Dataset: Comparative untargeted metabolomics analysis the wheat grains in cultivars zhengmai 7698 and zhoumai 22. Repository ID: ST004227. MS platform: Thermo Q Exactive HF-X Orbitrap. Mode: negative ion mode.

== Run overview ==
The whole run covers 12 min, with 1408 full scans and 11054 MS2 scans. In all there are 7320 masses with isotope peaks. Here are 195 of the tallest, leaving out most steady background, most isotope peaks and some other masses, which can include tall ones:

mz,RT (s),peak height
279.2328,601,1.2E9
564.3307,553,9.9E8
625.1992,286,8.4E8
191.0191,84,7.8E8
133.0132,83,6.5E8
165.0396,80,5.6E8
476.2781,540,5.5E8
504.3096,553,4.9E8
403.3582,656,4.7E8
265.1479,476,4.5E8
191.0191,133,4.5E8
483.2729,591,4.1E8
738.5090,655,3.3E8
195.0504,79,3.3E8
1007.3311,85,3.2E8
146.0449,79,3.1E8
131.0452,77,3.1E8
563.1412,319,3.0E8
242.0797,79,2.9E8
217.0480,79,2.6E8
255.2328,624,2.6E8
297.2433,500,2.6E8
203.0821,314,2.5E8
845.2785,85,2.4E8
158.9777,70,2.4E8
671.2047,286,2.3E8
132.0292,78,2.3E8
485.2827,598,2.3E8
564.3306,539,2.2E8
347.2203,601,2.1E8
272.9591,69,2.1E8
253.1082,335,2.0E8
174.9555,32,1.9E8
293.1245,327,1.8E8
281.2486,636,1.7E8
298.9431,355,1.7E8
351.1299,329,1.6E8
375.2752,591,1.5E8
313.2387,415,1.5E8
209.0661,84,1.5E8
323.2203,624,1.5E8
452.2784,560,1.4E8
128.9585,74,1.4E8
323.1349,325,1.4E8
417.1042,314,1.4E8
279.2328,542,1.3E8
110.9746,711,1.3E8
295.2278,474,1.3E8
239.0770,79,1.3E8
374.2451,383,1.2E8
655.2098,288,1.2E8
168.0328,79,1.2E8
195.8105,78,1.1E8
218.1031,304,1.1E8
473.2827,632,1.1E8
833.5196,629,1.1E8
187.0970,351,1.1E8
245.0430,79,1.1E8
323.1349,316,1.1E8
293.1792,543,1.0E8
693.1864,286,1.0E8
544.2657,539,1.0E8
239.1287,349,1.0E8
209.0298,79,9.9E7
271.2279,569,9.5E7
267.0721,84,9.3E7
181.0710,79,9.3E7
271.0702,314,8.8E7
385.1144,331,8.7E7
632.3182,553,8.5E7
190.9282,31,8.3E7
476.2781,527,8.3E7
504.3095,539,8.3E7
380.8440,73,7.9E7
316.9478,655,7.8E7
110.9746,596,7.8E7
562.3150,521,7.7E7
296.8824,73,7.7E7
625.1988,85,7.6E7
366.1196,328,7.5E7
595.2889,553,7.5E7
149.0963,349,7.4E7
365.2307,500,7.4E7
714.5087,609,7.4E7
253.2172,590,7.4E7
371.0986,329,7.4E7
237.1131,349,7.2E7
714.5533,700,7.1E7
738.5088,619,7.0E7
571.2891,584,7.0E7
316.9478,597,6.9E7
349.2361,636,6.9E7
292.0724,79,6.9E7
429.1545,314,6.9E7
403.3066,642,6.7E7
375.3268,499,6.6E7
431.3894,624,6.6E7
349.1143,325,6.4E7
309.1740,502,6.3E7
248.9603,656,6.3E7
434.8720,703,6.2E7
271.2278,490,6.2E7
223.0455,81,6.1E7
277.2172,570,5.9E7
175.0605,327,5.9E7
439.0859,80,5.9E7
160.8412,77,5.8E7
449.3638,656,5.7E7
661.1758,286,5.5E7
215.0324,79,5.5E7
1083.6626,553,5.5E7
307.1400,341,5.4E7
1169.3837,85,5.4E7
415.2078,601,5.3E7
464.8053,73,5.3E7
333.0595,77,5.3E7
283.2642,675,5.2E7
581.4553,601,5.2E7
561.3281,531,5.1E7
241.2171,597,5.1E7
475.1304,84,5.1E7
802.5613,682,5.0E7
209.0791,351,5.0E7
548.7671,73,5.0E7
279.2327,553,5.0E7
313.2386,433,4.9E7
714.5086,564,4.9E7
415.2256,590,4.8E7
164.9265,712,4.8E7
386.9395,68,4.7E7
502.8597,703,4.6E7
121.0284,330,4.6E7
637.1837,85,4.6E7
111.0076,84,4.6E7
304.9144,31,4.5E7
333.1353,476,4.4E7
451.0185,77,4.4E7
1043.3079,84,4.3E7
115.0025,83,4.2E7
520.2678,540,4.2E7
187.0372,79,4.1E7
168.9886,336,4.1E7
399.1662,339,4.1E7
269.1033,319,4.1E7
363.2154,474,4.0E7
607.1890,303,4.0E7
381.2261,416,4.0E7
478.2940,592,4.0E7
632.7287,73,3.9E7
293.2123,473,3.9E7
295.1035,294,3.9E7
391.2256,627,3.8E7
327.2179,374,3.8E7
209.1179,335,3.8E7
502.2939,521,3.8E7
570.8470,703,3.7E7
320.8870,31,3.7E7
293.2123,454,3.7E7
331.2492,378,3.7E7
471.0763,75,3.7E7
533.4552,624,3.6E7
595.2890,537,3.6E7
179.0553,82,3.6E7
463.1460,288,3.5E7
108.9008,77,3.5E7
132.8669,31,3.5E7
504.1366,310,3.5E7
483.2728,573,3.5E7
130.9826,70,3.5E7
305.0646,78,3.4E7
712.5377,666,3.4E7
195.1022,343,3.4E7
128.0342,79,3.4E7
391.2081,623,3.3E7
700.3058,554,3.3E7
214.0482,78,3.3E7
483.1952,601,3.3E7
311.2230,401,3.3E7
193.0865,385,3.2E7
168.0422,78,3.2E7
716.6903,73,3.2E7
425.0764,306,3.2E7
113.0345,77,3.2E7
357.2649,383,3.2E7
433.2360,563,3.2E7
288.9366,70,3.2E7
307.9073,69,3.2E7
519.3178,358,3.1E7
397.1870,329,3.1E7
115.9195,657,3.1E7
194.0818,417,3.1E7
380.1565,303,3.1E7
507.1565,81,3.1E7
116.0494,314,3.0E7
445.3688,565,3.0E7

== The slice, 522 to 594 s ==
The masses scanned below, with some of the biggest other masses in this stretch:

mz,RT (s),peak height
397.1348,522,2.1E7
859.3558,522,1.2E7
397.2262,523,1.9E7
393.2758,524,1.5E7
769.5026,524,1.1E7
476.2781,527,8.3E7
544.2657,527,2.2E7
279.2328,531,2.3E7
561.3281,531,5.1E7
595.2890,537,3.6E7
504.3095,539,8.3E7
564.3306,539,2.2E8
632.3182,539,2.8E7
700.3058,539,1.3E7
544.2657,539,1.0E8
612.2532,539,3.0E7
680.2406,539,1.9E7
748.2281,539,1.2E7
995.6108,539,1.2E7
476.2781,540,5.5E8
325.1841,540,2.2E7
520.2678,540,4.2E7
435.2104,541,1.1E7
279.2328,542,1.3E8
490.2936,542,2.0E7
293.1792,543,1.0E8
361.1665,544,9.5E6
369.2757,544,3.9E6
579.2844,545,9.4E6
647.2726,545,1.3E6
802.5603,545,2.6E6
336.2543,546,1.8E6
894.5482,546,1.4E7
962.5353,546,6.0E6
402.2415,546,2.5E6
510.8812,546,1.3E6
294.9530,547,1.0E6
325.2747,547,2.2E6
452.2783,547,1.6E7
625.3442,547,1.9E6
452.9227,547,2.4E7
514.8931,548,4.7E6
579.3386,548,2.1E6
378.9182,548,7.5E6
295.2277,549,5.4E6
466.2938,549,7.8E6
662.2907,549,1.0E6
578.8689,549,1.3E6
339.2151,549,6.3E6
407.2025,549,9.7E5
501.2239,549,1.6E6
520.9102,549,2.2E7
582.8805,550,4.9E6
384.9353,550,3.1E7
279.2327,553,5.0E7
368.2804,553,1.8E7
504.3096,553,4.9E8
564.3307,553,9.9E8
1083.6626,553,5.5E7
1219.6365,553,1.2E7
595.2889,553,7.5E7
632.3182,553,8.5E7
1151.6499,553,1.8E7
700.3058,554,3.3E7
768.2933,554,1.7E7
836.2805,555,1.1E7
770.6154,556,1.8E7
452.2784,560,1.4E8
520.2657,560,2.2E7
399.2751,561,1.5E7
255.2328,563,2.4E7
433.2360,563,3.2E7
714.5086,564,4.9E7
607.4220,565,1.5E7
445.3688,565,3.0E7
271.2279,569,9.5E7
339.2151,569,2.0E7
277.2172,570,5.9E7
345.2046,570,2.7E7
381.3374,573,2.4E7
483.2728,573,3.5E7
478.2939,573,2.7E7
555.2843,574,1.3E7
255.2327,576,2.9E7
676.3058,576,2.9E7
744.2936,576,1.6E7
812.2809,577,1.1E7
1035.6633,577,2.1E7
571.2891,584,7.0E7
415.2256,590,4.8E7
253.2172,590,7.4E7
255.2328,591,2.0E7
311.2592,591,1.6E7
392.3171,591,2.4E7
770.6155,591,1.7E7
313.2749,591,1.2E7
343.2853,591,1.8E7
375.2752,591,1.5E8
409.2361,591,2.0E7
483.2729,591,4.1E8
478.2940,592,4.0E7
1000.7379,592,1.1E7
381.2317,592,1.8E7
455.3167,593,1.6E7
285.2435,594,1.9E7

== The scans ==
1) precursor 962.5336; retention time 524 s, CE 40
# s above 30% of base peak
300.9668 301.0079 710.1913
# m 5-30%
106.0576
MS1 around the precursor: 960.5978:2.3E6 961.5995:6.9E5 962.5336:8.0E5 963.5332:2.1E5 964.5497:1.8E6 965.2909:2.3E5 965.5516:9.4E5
Best ion formula, uncertain: C47H80NO19-. This scan alone may not settle the call.

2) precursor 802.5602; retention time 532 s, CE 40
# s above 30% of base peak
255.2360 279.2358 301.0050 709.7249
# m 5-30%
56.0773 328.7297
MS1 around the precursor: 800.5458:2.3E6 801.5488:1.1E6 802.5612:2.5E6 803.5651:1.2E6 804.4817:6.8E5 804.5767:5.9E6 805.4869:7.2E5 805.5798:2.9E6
Ion formula C43H81NO10P-; adduct and structure open.

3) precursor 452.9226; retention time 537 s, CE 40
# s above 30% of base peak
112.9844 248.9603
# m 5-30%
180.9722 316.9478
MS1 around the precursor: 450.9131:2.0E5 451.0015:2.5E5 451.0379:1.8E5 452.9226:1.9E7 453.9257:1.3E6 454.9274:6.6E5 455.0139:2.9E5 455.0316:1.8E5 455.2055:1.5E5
Likely inorganic or metal-containing ion. Estimated probability 0.80.

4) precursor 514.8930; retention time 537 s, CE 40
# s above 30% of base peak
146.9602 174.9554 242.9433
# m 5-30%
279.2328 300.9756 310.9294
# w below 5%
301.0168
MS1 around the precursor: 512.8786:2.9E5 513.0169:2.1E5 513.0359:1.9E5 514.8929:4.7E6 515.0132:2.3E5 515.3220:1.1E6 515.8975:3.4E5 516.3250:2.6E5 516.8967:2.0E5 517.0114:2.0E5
Likely inorganic or metal-containing ion. Estimated probability 0.80.

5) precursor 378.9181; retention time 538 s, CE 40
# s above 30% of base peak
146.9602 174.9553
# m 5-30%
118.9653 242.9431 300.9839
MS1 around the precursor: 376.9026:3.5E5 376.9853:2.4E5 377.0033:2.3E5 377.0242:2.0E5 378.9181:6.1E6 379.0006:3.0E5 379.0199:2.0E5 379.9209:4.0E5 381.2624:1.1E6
Likely inorganic or metal-containing ion. Estimated probability 0.80.

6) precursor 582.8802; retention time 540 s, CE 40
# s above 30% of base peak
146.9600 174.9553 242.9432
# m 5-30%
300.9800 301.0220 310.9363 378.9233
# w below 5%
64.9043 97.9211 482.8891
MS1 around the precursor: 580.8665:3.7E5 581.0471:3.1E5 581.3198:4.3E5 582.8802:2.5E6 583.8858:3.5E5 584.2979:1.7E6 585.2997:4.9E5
Likely inorganic or metal-containing ion. Estimated probability 0.80.

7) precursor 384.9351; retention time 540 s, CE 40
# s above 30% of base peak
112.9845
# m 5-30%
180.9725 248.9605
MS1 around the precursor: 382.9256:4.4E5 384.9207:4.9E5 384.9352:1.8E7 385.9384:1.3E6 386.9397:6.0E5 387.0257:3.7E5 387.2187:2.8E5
Probably not a sample metabolite as such: salt cluster ion, C6O6F9Na2-. Estimated probability 0.96.

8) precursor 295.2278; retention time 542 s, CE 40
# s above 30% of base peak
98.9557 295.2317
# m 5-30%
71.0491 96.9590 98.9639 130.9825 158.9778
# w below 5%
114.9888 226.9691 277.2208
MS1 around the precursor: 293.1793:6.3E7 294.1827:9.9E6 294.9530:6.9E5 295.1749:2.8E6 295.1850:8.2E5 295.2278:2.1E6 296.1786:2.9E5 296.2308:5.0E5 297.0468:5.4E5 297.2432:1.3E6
Best ion formula, uncertain: C18H31O3-. This spectrum alone may not be enough to confirm it. The spectrum may be mixed.

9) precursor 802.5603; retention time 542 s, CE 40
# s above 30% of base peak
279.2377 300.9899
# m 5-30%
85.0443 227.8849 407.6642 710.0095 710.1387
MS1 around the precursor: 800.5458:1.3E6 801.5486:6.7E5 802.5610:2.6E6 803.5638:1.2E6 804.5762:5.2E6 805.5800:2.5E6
Ion formula C43H81NO10P-; adduct and structure open. Some main peaks are unassigned, so the spectrum may be mixed.

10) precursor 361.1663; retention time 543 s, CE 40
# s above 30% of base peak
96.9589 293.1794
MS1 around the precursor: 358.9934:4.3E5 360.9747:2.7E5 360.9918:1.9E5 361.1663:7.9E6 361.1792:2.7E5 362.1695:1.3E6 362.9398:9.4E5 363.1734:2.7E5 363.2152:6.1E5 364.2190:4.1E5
Ion formula C15H30NaO6S-; adduct and structure open. Another ion of the same compound would help confirm this.

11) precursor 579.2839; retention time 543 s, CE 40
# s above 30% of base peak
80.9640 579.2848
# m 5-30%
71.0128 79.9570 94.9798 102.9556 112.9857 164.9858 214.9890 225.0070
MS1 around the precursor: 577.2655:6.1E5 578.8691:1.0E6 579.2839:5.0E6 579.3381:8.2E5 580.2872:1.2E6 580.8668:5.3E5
Unknown.

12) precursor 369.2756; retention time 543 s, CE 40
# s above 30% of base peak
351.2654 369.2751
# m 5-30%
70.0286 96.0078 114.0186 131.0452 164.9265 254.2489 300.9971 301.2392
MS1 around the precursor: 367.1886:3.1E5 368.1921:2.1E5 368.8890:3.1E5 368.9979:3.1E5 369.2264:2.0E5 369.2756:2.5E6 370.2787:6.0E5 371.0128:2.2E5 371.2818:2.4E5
Unknown.

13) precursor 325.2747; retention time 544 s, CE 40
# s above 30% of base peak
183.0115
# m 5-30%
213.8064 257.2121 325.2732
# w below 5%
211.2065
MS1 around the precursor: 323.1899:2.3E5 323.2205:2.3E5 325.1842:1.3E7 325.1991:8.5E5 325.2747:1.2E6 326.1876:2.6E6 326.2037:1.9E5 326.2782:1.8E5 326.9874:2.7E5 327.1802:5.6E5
Best ion formula, uncertain: C20H37O3-. The spectrum may be mixed.

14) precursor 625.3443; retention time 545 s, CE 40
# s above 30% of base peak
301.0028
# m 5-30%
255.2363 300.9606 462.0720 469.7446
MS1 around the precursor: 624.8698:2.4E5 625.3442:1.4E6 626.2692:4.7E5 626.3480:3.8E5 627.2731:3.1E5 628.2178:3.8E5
Best ion formula, uncertain: C29H53O14-. Estimated probability 0.70.

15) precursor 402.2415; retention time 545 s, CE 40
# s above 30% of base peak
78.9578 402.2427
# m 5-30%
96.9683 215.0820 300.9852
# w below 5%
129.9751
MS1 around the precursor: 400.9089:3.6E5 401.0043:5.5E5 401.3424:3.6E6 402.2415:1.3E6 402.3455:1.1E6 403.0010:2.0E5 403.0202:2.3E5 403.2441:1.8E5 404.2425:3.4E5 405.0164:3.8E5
Formula candidates: C20H37NO5P- 0.14.

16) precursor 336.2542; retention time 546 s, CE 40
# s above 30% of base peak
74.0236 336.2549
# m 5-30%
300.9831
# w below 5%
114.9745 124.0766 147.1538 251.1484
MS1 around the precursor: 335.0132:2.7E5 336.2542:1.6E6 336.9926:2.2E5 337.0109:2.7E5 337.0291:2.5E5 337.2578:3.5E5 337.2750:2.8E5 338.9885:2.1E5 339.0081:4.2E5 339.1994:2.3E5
Formula candidates: C20H34NO3- 0.88. Top candidate: [M-H]- of C20H35NO3.

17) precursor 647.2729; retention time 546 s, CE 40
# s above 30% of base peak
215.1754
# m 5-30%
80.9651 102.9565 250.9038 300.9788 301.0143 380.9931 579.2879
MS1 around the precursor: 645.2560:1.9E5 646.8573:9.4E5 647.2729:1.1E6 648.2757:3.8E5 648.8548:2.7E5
Best ion formula, uncertain: C28H48NaO13S-. Another ion of the same compound would help confirm this. Some main peaks are unassigned, so the spectrum may be mixed.

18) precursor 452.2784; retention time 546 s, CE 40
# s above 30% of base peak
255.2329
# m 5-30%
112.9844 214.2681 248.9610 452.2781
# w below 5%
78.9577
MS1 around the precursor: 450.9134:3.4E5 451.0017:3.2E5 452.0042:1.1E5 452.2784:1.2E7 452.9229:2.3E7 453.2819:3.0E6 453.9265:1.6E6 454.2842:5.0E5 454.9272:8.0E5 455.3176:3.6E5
Best ion formula, uncertain: C21H43NO7P-. This scan alone may not settle the call. The spectrum may be mixed.

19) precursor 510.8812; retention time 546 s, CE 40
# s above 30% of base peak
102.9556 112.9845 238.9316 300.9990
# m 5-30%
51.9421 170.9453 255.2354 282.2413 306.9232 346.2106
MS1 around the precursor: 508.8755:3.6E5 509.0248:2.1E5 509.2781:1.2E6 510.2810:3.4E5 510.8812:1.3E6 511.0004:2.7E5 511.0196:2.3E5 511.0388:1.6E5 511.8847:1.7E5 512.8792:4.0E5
Likely inorganic or metal-containing ion. Estimated probability 0.80.

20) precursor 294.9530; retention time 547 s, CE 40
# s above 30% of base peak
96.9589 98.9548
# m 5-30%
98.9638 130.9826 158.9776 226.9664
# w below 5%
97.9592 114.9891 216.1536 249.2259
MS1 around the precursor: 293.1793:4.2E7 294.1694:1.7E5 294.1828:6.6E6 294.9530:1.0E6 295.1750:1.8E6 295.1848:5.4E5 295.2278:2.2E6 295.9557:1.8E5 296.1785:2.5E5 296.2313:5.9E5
Likely inorganic or metal-containing ion. Estimated probability 0.80. The spectrum may be mixed.

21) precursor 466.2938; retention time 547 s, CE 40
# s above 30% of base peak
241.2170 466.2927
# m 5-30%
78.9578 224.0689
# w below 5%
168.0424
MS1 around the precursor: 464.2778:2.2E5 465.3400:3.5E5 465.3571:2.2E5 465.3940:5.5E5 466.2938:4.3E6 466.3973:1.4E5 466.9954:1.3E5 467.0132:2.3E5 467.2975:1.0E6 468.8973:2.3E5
Likely formula C22H46NO7P ([M-H]-, ion C22H45NO7P-).

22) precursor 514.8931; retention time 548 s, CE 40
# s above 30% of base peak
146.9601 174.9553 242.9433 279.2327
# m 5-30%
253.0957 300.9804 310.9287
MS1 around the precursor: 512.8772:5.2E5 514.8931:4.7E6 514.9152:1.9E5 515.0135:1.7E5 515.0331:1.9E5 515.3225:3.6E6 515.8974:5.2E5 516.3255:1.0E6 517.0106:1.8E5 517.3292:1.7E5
Likely inorganic or metal-containing ion. This scan alone may not settle the call. Estimated probability 0.78.

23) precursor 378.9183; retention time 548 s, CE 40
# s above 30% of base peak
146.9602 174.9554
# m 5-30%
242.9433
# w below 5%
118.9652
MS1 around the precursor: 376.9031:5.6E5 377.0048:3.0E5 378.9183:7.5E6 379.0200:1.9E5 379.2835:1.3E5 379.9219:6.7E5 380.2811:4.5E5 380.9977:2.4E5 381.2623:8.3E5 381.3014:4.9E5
Likely inorganic or metal-containing ion. Estimated probability 0.80.

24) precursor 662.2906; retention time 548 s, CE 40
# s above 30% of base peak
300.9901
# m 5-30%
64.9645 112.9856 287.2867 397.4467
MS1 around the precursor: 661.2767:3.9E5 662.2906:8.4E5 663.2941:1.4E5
Formula candidates: C42H42F2NO2S- 0.09; C39H43F3NO3S- 0.09.

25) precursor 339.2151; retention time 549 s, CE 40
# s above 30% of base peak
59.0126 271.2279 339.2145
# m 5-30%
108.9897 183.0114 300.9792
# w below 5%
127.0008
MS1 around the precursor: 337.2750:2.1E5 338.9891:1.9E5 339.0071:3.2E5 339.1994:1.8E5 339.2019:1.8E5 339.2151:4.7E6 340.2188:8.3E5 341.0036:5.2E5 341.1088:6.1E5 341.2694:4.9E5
Best ion formula, uncertain: C17H32NaO5-. Another ion of the same compound would help confirm this.

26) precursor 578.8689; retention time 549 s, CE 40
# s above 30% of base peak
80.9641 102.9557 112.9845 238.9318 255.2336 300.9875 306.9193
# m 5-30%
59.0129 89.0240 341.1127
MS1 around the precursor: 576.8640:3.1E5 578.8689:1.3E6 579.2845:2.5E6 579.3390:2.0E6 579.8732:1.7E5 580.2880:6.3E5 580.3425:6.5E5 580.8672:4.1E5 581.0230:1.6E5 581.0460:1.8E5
Unassigned. The spectrum may be mixed.

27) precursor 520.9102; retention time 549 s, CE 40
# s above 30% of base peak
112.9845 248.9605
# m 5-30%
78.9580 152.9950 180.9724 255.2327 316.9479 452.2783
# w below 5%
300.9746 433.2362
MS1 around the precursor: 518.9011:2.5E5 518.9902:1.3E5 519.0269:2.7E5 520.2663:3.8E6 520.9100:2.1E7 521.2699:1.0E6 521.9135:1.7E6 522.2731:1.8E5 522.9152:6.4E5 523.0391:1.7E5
Probably not a sample metabolite as such: salt cluster ion, C8O8F12Na3-. Estimated probability 0.53.

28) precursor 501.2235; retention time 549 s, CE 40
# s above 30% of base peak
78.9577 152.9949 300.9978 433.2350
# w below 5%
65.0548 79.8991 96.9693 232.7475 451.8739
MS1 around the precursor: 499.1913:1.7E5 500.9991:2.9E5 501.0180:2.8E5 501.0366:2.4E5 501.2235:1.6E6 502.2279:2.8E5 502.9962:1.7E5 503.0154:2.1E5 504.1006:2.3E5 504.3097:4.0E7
A weak lead: LPA 18:2, C21H39O7P, [M-H+HCOONa]-. Another ion of the same compound would help confirm this. Estimated probability 0.63.
Peak assignments: 96.9693 H2O4P-; 78.9577 O3P-

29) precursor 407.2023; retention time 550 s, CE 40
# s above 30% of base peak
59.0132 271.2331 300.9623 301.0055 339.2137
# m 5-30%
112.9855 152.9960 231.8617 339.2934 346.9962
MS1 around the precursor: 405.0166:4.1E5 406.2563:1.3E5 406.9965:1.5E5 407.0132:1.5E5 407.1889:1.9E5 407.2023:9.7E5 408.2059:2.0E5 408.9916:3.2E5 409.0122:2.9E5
No confident match or formula.

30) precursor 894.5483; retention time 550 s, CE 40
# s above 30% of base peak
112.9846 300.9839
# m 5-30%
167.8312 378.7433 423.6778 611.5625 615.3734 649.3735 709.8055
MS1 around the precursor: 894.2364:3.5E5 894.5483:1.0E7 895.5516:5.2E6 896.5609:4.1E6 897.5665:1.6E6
Best ion formula, uncertain: C46H82NNaO12P-. Another ion of the same compound would help confirm this.

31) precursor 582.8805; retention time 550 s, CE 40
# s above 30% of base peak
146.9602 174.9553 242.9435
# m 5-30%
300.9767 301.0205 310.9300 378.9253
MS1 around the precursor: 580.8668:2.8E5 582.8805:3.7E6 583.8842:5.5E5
Likely inorganic or metal-containing ion. Estimated probability 0.80.

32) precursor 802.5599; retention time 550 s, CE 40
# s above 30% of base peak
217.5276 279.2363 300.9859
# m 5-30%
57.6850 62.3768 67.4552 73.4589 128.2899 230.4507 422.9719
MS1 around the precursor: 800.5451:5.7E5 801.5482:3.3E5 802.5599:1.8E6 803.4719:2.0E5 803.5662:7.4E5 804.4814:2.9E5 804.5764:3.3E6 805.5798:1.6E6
Ion formula C43H81NO10P-; adduct and structure open. This scan alone may not settle the call. Some main peaks are unassigned, so the spectrum may be mixed.

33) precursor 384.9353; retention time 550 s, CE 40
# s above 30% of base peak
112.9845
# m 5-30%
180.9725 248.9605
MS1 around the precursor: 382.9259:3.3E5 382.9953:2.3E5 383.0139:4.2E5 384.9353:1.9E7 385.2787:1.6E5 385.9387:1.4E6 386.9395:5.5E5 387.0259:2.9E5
Probably not a sample metabolite as such: salt cluster ion, C6O6F9Na2-. Estimated probability 0.96.

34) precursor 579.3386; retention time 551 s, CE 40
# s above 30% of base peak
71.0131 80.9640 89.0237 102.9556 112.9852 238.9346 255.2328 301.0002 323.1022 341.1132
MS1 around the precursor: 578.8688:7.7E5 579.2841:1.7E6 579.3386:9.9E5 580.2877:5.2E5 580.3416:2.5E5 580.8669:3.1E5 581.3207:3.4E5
Best ion formula, uncertain: C28H51O12-. The spectrum may be mixed.

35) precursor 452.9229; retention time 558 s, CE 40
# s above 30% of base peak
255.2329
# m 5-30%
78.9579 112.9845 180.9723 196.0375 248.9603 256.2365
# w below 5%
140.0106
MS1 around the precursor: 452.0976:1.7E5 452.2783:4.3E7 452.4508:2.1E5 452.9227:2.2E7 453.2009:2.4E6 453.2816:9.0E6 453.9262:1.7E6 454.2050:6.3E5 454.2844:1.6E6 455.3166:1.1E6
Likely inorganic or metal-containing ion. This scan alone may not settle the call. Estimated probability 0.78. The spectrum may be mixed.

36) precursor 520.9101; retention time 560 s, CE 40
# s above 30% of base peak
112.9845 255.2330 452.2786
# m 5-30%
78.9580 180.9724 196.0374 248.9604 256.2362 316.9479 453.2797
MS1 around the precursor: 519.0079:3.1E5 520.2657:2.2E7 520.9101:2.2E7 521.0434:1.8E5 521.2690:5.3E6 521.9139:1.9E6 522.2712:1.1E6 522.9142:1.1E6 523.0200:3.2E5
Likely inorganic or metal-containing ion. This scan alone may not settle the call. Estimated probability 0.78. The spectrum may be mixed.

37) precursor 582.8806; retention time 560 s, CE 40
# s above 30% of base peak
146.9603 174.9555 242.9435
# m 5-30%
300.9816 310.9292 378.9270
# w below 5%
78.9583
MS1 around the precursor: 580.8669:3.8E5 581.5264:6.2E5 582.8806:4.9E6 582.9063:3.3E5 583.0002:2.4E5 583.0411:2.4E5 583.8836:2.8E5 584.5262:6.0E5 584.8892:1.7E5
Likely inorganic or metal-containing ion. Estimated probability 0.80.

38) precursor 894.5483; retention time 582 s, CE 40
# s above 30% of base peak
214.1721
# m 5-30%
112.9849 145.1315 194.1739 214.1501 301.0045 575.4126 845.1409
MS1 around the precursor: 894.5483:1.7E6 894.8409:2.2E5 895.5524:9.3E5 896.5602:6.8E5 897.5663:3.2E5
Best ion formula, uncertain: C46H82NNaO12P-. Another ion of the same compound would help confirm this. Estimated probability 0.61.
Peak assignments: 575.4126 C31H59O9-; 112.9849 C2H2NaO4-

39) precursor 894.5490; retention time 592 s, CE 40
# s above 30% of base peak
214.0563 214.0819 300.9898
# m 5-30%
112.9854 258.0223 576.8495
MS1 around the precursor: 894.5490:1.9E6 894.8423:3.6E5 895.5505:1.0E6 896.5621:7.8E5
Best ion formula, uncertain: C46H82NNaO12P-. Another ion of the same compound would help confirm this.

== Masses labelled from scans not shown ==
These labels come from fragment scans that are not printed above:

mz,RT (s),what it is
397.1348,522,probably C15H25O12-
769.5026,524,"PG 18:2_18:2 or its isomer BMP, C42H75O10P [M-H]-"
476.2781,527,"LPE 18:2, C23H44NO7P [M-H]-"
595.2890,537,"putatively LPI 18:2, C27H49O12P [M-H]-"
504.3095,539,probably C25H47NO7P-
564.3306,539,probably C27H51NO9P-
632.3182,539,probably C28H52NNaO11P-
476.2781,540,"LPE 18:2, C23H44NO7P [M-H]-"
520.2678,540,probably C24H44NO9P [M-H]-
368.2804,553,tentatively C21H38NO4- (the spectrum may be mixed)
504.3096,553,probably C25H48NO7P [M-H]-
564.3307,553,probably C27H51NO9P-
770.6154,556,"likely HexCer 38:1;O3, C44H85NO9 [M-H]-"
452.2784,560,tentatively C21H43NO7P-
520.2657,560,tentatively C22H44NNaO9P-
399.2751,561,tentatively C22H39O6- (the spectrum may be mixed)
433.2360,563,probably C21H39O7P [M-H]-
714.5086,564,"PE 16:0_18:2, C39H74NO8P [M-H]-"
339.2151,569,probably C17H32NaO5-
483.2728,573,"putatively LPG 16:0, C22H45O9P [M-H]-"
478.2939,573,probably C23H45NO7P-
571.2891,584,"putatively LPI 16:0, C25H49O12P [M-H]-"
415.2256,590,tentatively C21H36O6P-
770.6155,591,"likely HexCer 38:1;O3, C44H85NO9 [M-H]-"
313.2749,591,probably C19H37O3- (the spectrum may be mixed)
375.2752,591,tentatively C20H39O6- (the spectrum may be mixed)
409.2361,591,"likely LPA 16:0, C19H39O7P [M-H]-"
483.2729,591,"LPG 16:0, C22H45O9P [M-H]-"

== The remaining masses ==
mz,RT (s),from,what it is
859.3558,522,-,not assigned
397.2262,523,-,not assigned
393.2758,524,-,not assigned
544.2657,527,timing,probably [M-H+HCOONa]- of the molecule that gives 476.2781 (LPE 18:2)
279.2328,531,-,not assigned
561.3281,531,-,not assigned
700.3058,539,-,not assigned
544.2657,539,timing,probably [M-H+HCOONa]- of the molecule that gives 476.2781 (LPE 18:2)
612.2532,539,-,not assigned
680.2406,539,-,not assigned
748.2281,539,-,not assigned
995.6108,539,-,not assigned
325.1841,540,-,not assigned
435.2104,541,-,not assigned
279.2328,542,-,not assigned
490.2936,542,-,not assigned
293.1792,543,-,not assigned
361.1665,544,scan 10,probably C15H30NaO6S-
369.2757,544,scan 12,not assigned
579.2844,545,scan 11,not assigned
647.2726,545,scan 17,tentatively C28H48NaO13S- (the spectrum may be mixed)
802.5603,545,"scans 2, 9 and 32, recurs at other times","probably C43H81NO10P- (perhaps background, or a peak's tail)"
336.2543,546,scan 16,not assigned
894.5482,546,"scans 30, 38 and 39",tentatively C46H82NNaO12P-
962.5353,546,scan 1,tentatively C47H80NO19-
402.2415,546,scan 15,not assigned
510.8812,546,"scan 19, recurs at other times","probably an inorganic or metal-containing ion (perhaps background, or a peak's tail)"
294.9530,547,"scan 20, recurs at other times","probably an inorganic or metal-containing ion (perhaps background, or a peak's tail)"
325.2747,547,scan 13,tentatively C20H37O3- (the spectrum may be mixed)
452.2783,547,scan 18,tentatively C21H43NO7P- (the spectrum may be mixed)
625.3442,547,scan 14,tentatively C29H53O14-
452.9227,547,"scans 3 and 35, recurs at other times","probably an inorganic or metal-containing ion (perhaps background, or a peak's tail)"
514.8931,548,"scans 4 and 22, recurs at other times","probably an inorganic or metal-containing ion (perhaps background, or a peak's tail)"
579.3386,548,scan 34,tentatively C28H51O12- (the spectrum may be mixed)
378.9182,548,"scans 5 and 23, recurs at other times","probably an inorganic or metal-containing ion (perhaps background, or a peak's tail)"
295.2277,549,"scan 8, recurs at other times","tentatively C18H31O3- (the spectrum may be mixed) (perhaps background, or a peak's tail)"
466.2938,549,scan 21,probably C22H46NO7P [M-H]-
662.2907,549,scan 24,not assigned
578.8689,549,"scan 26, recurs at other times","not assigned (perhaps background, or a peak's tail)"
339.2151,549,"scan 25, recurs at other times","tentatively C17H32NaO5- (perhaps background, or a peak's tail)"
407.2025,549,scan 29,not assigned
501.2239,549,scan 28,"tentatively LPA 18:2, C21H39O7P [M-H+HCOONa]-"
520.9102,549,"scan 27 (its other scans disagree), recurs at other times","probably a salt cluster ion (perhaps background, or a peak's tail)"
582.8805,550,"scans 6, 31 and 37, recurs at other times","probably an inorganic or metal-containing ion (perhaps background, or a peak's tail)"
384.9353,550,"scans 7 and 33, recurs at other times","probably a salt cluster ion (perhaps background, or a peak's tail)"
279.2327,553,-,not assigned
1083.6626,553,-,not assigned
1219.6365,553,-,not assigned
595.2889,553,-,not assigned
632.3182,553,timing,probably [M-H+HCOONa]- of the molecule that gives 564.3307 (C27H52NO9P)
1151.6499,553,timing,probably [2M+Na-2H]- of the molecule that gives 564.3307 (C27H52NO9P)
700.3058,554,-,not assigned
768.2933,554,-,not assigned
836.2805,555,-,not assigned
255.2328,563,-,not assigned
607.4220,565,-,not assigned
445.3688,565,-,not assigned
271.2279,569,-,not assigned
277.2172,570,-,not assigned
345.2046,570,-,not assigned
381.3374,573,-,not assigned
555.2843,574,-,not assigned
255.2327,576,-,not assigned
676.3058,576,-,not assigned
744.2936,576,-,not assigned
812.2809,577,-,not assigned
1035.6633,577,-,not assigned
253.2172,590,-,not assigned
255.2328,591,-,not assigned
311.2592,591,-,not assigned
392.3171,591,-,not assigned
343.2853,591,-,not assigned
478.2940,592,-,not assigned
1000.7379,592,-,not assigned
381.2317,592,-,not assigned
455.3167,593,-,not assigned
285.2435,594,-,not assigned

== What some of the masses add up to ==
- At 527 s, 2 masses probably come from one molecule, LPE 18:2 (C23H44NO7P): 476.2781 [M-H]- and 544.2657 [M-H+HCOONa]-.
- At 540 s, 2 masses probably come from one molecule, LPE 18:2 (C23H44NO7P): 476.2781 [M-H]- and 544.2657 [M-H+HCOONa]-.
- At 553 s, 3 masses probably come from one molecule, C27H52NO9P: 564.3307 [M-H]-, 632.3182 [M-H+HCOONa]- and 1151.6499 [2M+Na-2H]-.